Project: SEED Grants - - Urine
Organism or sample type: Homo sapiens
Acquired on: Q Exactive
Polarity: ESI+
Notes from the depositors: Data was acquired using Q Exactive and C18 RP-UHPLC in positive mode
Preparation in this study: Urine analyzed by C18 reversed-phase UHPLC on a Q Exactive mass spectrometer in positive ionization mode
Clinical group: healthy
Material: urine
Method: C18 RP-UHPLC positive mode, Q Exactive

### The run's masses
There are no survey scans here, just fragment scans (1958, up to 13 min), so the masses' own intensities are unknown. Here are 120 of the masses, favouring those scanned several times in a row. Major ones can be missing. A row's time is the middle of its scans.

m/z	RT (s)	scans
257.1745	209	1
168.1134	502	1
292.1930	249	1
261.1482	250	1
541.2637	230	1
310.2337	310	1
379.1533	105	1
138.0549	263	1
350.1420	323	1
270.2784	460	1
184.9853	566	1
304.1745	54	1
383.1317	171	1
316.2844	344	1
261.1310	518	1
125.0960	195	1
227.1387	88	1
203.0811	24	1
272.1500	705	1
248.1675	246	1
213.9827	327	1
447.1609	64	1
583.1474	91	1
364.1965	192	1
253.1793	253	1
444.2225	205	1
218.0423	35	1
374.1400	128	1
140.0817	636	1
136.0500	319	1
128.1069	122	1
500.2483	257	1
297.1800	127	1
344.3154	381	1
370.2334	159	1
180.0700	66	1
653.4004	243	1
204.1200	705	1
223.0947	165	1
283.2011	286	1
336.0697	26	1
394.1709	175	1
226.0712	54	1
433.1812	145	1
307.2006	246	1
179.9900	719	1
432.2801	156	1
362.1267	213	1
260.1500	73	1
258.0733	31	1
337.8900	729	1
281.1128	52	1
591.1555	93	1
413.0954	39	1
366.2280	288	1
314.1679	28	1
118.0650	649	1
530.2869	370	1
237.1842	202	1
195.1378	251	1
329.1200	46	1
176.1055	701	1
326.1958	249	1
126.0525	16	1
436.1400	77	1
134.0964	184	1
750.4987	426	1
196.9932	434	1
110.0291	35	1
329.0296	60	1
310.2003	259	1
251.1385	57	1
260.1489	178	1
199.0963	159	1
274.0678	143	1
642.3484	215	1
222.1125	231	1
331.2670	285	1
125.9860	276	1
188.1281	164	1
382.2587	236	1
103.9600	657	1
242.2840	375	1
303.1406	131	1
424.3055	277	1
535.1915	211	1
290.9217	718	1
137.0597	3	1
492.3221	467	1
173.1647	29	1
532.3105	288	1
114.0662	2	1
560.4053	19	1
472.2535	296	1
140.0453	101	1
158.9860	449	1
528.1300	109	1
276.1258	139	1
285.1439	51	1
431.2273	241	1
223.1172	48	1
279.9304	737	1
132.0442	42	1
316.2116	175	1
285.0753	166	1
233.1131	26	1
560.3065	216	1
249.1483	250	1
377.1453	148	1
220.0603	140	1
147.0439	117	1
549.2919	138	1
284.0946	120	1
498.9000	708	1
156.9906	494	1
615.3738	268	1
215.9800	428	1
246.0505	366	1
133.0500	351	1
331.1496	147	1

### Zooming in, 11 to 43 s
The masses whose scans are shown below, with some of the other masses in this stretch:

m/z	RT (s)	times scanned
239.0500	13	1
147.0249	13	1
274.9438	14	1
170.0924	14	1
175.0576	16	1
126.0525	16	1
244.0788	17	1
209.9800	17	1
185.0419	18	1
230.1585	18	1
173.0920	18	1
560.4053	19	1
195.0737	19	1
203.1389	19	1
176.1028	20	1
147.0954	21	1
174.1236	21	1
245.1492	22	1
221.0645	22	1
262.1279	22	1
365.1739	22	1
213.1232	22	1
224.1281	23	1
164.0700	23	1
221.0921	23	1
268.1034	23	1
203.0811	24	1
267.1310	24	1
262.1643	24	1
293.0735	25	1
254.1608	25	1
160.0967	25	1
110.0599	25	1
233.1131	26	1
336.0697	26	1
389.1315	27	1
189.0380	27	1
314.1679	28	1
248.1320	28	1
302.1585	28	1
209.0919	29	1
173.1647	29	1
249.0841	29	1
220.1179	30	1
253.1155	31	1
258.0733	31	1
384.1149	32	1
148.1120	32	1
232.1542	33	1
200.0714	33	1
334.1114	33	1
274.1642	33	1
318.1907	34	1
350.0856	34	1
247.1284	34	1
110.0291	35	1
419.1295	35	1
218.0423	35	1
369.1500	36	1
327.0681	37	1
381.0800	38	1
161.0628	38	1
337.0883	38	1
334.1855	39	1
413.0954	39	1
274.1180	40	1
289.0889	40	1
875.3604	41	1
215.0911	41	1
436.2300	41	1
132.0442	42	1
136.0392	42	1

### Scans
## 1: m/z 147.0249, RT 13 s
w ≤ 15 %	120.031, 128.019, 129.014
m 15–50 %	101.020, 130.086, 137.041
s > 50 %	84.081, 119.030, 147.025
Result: Reads as magnesium adduct ion (MgC2H7N2O4+).

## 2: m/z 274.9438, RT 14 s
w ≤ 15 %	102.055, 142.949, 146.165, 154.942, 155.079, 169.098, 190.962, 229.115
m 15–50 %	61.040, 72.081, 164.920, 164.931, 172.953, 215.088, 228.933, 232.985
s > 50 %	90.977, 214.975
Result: Likely inorganic or metal-containing ion.

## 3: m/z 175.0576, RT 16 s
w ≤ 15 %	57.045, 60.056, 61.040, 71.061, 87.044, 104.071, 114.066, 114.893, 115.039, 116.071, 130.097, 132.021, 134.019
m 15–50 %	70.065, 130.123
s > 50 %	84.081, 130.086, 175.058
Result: Low-mass fragments fit 114.066 C4H8N3O+, 71.061 C3H7N2+, 70.065 C4H8N+, 57.045 C2H5N2+. Often a marker: 70.065 (proline immonium); isomers are possible. No confident formula. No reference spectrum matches.

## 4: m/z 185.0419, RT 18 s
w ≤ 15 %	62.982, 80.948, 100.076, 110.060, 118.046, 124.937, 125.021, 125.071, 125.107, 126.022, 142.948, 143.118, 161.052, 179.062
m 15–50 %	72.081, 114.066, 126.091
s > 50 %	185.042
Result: Best ion formula, uncertain: C6H10NaO5+. This scan alone may not settle the call.

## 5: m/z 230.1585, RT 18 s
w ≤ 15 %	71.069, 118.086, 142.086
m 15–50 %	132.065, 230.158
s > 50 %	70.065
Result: Composition C11H21N2O3+; not identified further. The selected precursor is its M+1 isotope peak.

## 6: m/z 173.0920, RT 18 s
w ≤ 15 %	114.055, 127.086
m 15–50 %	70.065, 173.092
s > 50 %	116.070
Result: [M+H]+ of C7H12N2O3; probably Glycyl-L-proline, NCC(=O)N1CCCC1C(=O)O or a near isomer.
Peak formulas, by exact mass: 173.092 = C7H13N2O3+ precursor; 127.086 = C6H11N2O+ (loss of CH2O2); 116.070 = C5H10NO2+ (loss of C2H3NO); 114.055 = C5H8NO2+ (loss of C2H5NO); 70.065 = C4H8N+ (loss of C3H5NO3)

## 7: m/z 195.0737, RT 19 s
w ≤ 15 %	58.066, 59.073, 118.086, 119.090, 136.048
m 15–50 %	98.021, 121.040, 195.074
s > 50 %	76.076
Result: Elutes with scan 6, and together they fit one molecule, C7H12N2O3, as [M+H]+ there and [M+Na]+ here. That would make the ion C7H12N2NaO3+.
Peak formulas, by exact mass: 195.074 = C7H12N2NaO3+ precursor; 121.040 = C6H5N2O+; 118.086 = C5H12NO2+ (loss of C2NNaO); 98.021 = C2H5NNaO2+ (loss of C5H7NO); 76.076 = C3H10NO+ (loss of C4H2NNaO2); 58.066 = C3H8N+ (loss of C4H4NNaO3)

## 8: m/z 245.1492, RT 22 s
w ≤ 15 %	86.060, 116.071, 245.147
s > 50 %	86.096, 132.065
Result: [M+H]+ of C11H20N2O4; probably CC(C)CC(N)C(=O)N1CC(O)CC1C(=O)O or a near isomer. Likely class: Carboxylic acids and derivatives.
Peak formulas, by exact mass: 245.147 = C11H21N2O4+ precursor; 132.065 = C5H10NO3+ (loss of C6H11NO); 116.071 = C5H10NO2+ (loss of C6H11NO2); 86.096 = C5H12N+ (loss of C6H9NO4); 86.060 = C4H8NO+ (loss of C7H13NO3)

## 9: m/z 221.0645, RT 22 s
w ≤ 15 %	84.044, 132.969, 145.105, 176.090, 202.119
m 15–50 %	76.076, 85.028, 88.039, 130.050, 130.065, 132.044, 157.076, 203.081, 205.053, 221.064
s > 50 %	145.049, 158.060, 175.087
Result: Best ion formula, uncertain: C7H10N4NaO3+. Another ion of the same compound would help confirm this. Some main peaks are unassigned, so the spectrum may be mixed.

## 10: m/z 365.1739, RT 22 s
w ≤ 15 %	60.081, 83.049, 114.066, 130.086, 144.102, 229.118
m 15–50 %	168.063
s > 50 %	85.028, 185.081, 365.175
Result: Ion C15H29N2O6S+, likely [M+H]+ of C15H28N2O6S; structure open.
Structure candidates for C15H28N2O6S [M+H]+, most likely first: CC(SCC(N)C(=O)O)C(C)C(=O)OC(CC(=O)[O-])C[N+](C)(C)C (in silico), p=12%; none of these, p=88%
Peak formulas, by exact mass: 365.175 = C15H29N2O6S+ precursor; 229.118 = C10H17N2O4+ (loss of C5H12O2S); 185.081 = C9H13O4+ (loss of C6H16N2O2S); 144.102 = C7H14NO2+; 130.086 = C6H12NO2+; 85.028 = C4H5O2+; 83.049 = C5H7O+; 60.081 = C3H10N+

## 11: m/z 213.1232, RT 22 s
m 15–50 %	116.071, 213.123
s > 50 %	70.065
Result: [M+H]+ of C10H16N2O3; probably Pro-Pro, O=C(O)C1CCCN1C(=O)C1CCCN1 or a near isomer.
Peak formulas, by exact mass: 213.123 = C10H17N2O3+ precursor; 116.071 = C5H10NO2+ (loss of C5H7NO); 70.065 = C4H8N+ (loss of C6H9NO3)

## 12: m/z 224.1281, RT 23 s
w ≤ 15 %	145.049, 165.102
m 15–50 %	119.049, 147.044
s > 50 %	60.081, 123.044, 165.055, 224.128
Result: Likely tyrosine betaine, C[N+](C)(C)C(Cc1ccc(O)cc1)C(=O)O (C12H18NO3, [M]+).
Structure candidates for C12H18NO3 [M]+, most likely first: tyrosine betaine, C[N+](C)(C)C(Cc1ccc(O)cc1)C(=O)O, p=74%; none of these, p=26%
Peak formulas, by exact mass: 224.128 = C12H18NO3+ precursor; 165.055 = C9H9O3+ from *C(Cc1ccc(O)cc1)C(=O)O; 147.044 = C9H7O2+; 123.044 = C7H7O2+ (loss of C5H11NO); 119.049 = C8H7O+ (loss of C4H11NO2); 60.081 = C3H10N+ protonated trimethylamine

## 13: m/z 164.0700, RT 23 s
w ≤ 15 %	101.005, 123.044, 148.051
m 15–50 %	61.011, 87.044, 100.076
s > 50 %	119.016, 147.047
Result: Best ion formula, uncertain: C9H10NO2+. This scan alone may not settle the call.

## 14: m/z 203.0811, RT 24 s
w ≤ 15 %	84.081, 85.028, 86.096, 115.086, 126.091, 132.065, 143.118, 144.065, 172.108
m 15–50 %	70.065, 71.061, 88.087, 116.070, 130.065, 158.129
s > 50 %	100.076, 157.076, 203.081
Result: Composition C11H11N2O2+; not identified further.

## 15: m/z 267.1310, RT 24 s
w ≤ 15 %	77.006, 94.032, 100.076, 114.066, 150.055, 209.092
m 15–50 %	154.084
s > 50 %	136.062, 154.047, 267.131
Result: Elutes with scan 8, and the two masses fit one molecule, C11H20N2O4, as [M+H]+ there and [M+Na]+ here. So this ion is probably C11H20N2NaO4+.
Peak formulas, by exact mass: 267.131 = C11H20N2NaO4+ precursor; 154.084 = C6H13NNaO2+ (loss of C5H7NO2); 154.047 = C5H9NNaO3+ (loss of C6H11NO); 150.055 = C8H8NO2+; 100.076 = C5H10NO+ (loss of C6H10NNaO3)

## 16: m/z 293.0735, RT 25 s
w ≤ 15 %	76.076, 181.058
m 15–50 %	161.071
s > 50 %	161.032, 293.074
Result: Best ion formula, uncertain: C11H14N2NaO6+.
Peak formulas, by exact mass: 293.074 = C11H14N2NaO6+ precursor; 181.058 = C6H10N2NaO3+ (loss of C5H4O3); 161.071 = C9H9N2O+ (loss of C2H5NaO5); 161.032 = C6H6N2NaO2+ (loss of C5H8O4); 76.076 = C3H10NO+

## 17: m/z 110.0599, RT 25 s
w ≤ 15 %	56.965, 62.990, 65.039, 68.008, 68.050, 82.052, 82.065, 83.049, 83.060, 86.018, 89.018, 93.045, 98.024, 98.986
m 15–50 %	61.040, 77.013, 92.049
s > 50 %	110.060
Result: Best ion formula, uncertain: C6H8NO+.

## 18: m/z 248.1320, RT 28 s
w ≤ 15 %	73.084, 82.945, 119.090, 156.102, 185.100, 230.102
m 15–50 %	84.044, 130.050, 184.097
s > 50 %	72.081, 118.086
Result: Tentatively gamma-glutamylvaline, CC(C)C(NC(=O)CCC(N)C(=O)O)C(=O)O (C10H18N2O5, [M+H]+). The selected precursor is its M+1 isotope peak.

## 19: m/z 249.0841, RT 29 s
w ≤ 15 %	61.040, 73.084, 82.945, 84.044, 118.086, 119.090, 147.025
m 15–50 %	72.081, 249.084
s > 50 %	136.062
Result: Composition C10H14N2NaO4+; not identified further. Another ion of the same compound would help confirm this.

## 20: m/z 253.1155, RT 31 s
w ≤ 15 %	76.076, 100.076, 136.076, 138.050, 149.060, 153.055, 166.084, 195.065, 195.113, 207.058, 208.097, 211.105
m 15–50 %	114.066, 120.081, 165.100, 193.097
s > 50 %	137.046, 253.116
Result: Ion C10H18N2NaO4+, likely [M+Na]+ of C10H18N2O4; structure open.
Structure candidates for C10H18N2O4 [M+Na]+, most likely first: N,N'-Diacetyl-lysine, CC(=O)NCCCCC(NC(C)=O)C(=O)O, p=49%; none of these, p=51%
Peak formulas, by exact mass: 253.116 = C10H18N2NaO4+ precursor; 211.105 = C8H16N2NaO3+ (loss of C2H2O); 195.113 = C10H15N2O2+; 193.097 = C10H13N2O2+; 166.084 = C7H13NNaO2+ (loss of C3H5NO2); 165.100 = C7H14N2NaO+ (loss of C3H4O3); 153.055 = C8H9O3+; 149.060 = C9H9O2+; 136.076 = C8H10NO+; 120.081 = C8H10N+; 100.076 = C5H10NO+ (loss of C5H8NNaO3); 76.076 = C3H10NO+ (loss of C7H8NNaO3)

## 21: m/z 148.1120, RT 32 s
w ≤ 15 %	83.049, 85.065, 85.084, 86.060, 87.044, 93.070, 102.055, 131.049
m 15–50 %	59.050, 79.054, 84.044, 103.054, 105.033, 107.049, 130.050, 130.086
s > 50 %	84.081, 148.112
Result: Composition C10H14N+; not identified further. Possibly formed in the source.

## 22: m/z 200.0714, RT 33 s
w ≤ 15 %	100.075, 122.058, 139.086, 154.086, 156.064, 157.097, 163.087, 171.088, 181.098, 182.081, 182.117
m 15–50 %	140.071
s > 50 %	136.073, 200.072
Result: Ion C7H15NNaO2S+, likely [M+Na]+ of C7H15NO2S; structure open. Another ion of the same compound would help confirm this.
Peak formulas, by exact mass: 200.072 = C7H15NNaO2S+ precursor; 136.073 = C6H11NNaO+ (loss of CH4OS); 122.058 = C5H9NNaO+ (loss of C2H6OS); 100.075 = C5H10NO+ (loss of C2H5NaOS)

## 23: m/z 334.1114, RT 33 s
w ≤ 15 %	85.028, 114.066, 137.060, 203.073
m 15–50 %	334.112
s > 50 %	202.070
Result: Ion C12H17N5NaO5+, likely [M+Na]+ of C12H17N5O5; structure open.
Structure candidates for C12H17N5O5 [M+Na]+, most likely first: N2,N2-Dimethylguanosine, CN(C)c1nc2c(ncn2C2OC(CO)C(O)C2O)c(=O)[nH]1, p=23%; none of these, p=77%
Peak formulas, by exact mass: 334.112 = C12H17N5NaO5+ precursor; 202.070 = C7H9N5NaO+ (loss of C5H8O4); 137.060 = C8H9O2+ (loss of C4H8N5NaO3); 114.066 = C4H8N3O+; 85.028 = C4H5O2+

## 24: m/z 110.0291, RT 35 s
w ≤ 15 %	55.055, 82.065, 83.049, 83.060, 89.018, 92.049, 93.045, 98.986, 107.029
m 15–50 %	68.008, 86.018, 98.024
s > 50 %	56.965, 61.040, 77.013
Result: No confident formula. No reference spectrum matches.

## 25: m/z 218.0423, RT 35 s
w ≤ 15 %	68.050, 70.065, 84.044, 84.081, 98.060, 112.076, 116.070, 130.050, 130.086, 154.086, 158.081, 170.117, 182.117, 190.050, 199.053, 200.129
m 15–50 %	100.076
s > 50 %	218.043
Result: Composition C9H9NNaO4+; not identified further. Another ion of the same compound would help confirm this.

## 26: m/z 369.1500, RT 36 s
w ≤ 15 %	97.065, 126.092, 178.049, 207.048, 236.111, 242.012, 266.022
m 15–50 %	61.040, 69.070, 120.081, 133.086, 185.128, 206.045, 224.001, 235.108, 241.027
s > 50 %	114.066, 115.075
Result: Low-mass fragments fit 133.086 C6H13O3+, 126.092 C7H12NO+, 120.081 C8H10N+, 115.075 C6H11O2+, 114.066 C4H8N3O+, 97.065 C6H9O+, 69.070 C5H9+. Often a marker: 133.086 (polyethylene glycol unit), 120.081 (phenylalanine immonium); isomers are possible. No confident formula. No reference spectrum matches.

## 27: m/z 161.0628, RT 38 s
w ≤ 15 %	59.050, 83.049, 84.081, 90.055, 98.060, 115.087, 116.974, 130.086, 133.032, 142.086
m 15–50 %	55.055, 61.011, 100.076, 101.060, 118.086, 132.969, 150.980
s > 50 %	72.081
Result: Low-mass fragments fit 115.087 C5H11N2O+, 101.060 C5H9O2+, 100.076 C5H10NO+, 98.060 C5H8NO+, 84.081 C5H10N+, 83.049 C5H7O+, 59.050 C3H7O+, 55.055 C4H7+. No confident formula. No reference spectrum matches.

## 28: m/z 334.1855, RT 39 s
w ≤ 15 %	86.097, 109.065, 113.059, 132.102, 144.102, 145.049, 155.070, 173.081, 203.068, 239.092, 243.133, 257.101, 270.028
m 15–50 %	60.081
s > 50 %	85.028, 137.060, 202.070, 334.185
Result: Composition C15H28NO7+; not identified further.
Peak formulas, by exact mass: 334.185 = C15H28NO7+ precursor; 257.101 = C12H17O6+; 239.092 = C12H15O5+; 173.081 = C8H13O4+ (loss of C7H15NO3); 155.070 = C8H11O3+ (loss of C7H17NO4); 145.049 = C6H9O4+ (loss of C9H19NO3); 144.102 = C7H14NO2+ (loss of C8H14O5); 137.060 = C8H9O2+; 132.102 = C6H14NO2+; 113.059 = C6H9O2+; 109.065 = C7H9O+; 86.097 = C5H12N+; 85.028 = C4H5O2+; 60.081 = C3H10N+

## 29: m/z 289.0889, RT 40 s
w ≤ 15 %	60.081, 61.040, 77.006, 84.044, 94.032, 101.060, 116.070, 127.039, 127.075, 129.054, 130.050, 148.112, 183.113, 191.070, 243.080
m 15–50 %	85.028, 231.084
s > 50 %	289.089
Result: Low-mass fragments fit 130.050 C5H8NO3+, 127.075 C7H11O2+, 127.039 C6H7O3+, 116.070 C5H10NO2+, 101.060 C5H9O2+, 85.028 C4H5O2+, 84.044 C4H6NO+, 60.081 C3H10N+. Often a marker: 85.028 (the acylcarnitine marker); isomers are possible. No confident formula. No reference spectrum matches.

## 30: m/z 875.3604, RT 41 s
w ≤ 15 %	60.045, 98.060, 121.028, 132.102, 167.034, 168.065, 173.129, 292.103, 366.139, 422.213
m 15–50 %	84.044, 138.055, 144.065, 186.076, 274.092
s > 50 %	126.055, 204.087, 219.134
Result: Best ion formula, uncertain: C34H59N4O22+.
Peak formulas, by exact mass: 366.139 = C14H24NO10+; 292.103 = C11H18NO8+; 274.092 = C11H16NO7+; 219.134 = C9H19N2O4+; 204.087 = C8H14NO5+; 186.076 = C8H12NO4+; 173.129 = C8H17N2O2+; 168.065 = C8H10NO3+; 167.034 = C8H7O4+; 144.065 = C6H10NO3+; 138.055 = C7H8NO2+; 132.102 = C6H14NO2+; 126.055 = C6H8NO2+; 121.028 = C7H5O2+; 98.060 = C5H8NO+; 84.044 = C4H6NO+; 60.045 = C2H6NO+

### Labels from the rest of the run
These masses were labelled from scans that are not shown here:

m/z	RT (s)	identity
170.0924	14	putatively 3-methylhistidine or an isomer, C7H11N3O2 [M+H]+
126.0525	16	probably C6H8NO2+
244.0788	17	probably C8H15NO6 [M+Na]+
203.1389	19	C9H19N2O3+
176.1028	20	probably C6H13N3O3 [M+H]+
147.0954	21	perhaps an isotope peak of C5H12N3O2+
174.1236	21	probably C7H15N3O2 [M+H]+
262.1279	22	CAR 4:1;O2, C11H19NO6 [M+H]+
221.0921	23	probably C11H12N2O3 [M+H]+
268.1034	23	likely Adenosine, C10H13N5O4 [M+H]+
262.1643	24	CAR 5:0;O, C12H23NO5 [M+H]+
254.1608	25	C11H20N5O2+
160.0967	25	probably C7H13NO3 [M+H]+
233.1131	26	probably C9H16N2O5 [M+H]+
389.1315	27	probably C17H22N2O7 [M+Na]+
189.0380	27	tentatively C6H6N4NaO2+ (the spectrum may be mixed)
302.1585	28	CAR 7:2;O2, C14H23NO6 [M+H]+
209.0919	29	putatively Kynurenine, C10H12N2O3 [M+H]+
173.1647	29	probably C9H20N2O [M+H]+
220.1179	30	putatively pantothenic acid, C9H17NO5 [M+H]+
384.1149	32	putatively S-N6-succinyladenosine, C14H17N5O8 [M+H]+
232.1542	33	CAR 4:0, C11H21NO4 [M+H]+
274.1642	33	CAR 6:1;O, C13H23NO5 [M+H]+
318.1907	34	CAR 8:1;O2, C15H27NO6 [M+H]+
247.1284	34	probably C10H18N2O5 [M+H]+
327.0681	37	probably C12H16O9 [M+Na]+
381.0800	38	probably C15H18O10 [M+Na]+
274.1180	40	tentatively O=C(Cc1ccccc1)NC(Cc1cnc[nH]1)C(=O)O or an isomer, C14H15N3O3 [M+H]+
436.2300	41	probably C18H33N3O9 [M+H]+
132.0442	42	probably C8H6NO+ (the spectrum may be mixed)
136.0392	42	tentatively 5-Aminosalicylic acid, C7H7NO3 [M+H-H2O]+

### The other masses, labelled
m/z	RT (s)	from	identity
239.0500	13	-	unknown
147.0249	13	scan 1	probably a magnesium adduct ion
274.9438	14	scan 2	probably an inorganic or metal-containing ion
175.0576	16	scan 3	unknown
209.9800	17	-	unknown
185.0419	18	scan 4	tentatively C6H10NaO5+
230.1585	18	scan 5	perhaps an isotope peak of C11H21N2O3+
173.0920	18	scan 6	likely Glycyl-L-proline or an isomer, C7H12N2O3 [M+H]+
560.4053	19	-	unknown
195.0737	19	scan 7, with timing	probably [M+Na]+ of the molecule that gives 173.0920 (likely Glycyl-L-proline or an isomer)
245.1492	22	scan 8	likely CC(C)CC(N)C(=O)N1CC(O)CC1C(=O)O or an isomer, C11H20N2O4 [M+H]+
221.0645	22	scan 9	tentatively C7H10N4NaO3+ (the spectrum may be mixed)
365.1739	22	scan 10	probably C15H28N2O6S [M+H]+
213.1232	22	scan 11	likely Pro-Pro or an isomer, C10H16N2O3 [M+H]+
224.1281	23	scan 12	likely tyrosine betaine, C12H18NO3 [M]+
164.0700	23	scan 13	tentatively C9H10NO2+
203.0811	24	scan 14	probably C11H11N2O2+
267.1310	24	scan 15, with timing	probably [M+Na]+ of the molecule that gives 245.1492 (likely CC(C)CC(N)C(=O)N1CC(O)CC1C(=O)O or an isomer)
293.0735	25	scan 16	tentatively C11H14N2NaO6+
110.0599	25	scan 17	tentatively C6H8NO+
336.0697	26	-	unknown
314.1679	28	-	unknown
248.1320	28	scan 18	perhaps an isotope peak of C10H19N2O5+
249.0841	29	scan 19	probably C10H14N2NaO4+
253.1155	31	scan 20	probably C10H18N2O4 [M+Na]+
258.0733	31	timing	probably [M+K]+ of the molecule that gives 220.1179 (putatively pantothenic acid)
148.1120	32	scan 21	probably C10H14N+
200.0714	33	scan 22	probably C7H15NO2S [M+Na]+
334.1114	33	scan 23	probably C12H17N5O5 [M+Na]+
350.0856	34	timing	probably [M+K]+ of the molecule that gives 334.1114 (C12H17N5O5)
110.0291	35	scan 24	unknown
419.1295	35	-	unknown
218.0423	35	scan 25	probably C9H9NNaO4+
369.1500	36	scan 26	unknown
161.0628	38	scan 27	unknown
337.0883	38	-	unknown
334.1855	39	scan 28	C15H28NO7+
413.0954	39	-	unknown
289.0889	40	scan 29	unknown
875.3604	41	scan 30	tentatively C34H59N4O22+
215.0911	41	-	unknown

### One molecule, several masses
- At 18 s, 2 masses probably come from one molecule, likely Glycyl-L-proline or an isomer (C7H12N2O3): 173.0920 [M+H]+ and 195.0737 [M+Na]+.
- At 22 s, 2 masses probably come from one molecule, likely CC(C)CC(N)C(=O)N1CC(O)CC1C(=O)O or an isomer (C11H20N2O4): 245.1492 [M+H]+ and 267.1310 [M+Na]+.
- At 30 s, 2 masses probably come from one molecule, putatively pantothenic acid (C9H17NO5): 220.1179 [M+H]+ and 258.0733 [M+K]+.
- At 33 s, 2 masses probably come from one molecule, C12H17N5O5: 334.1114 [M+Na]+ and 350.0856 [M+K]+.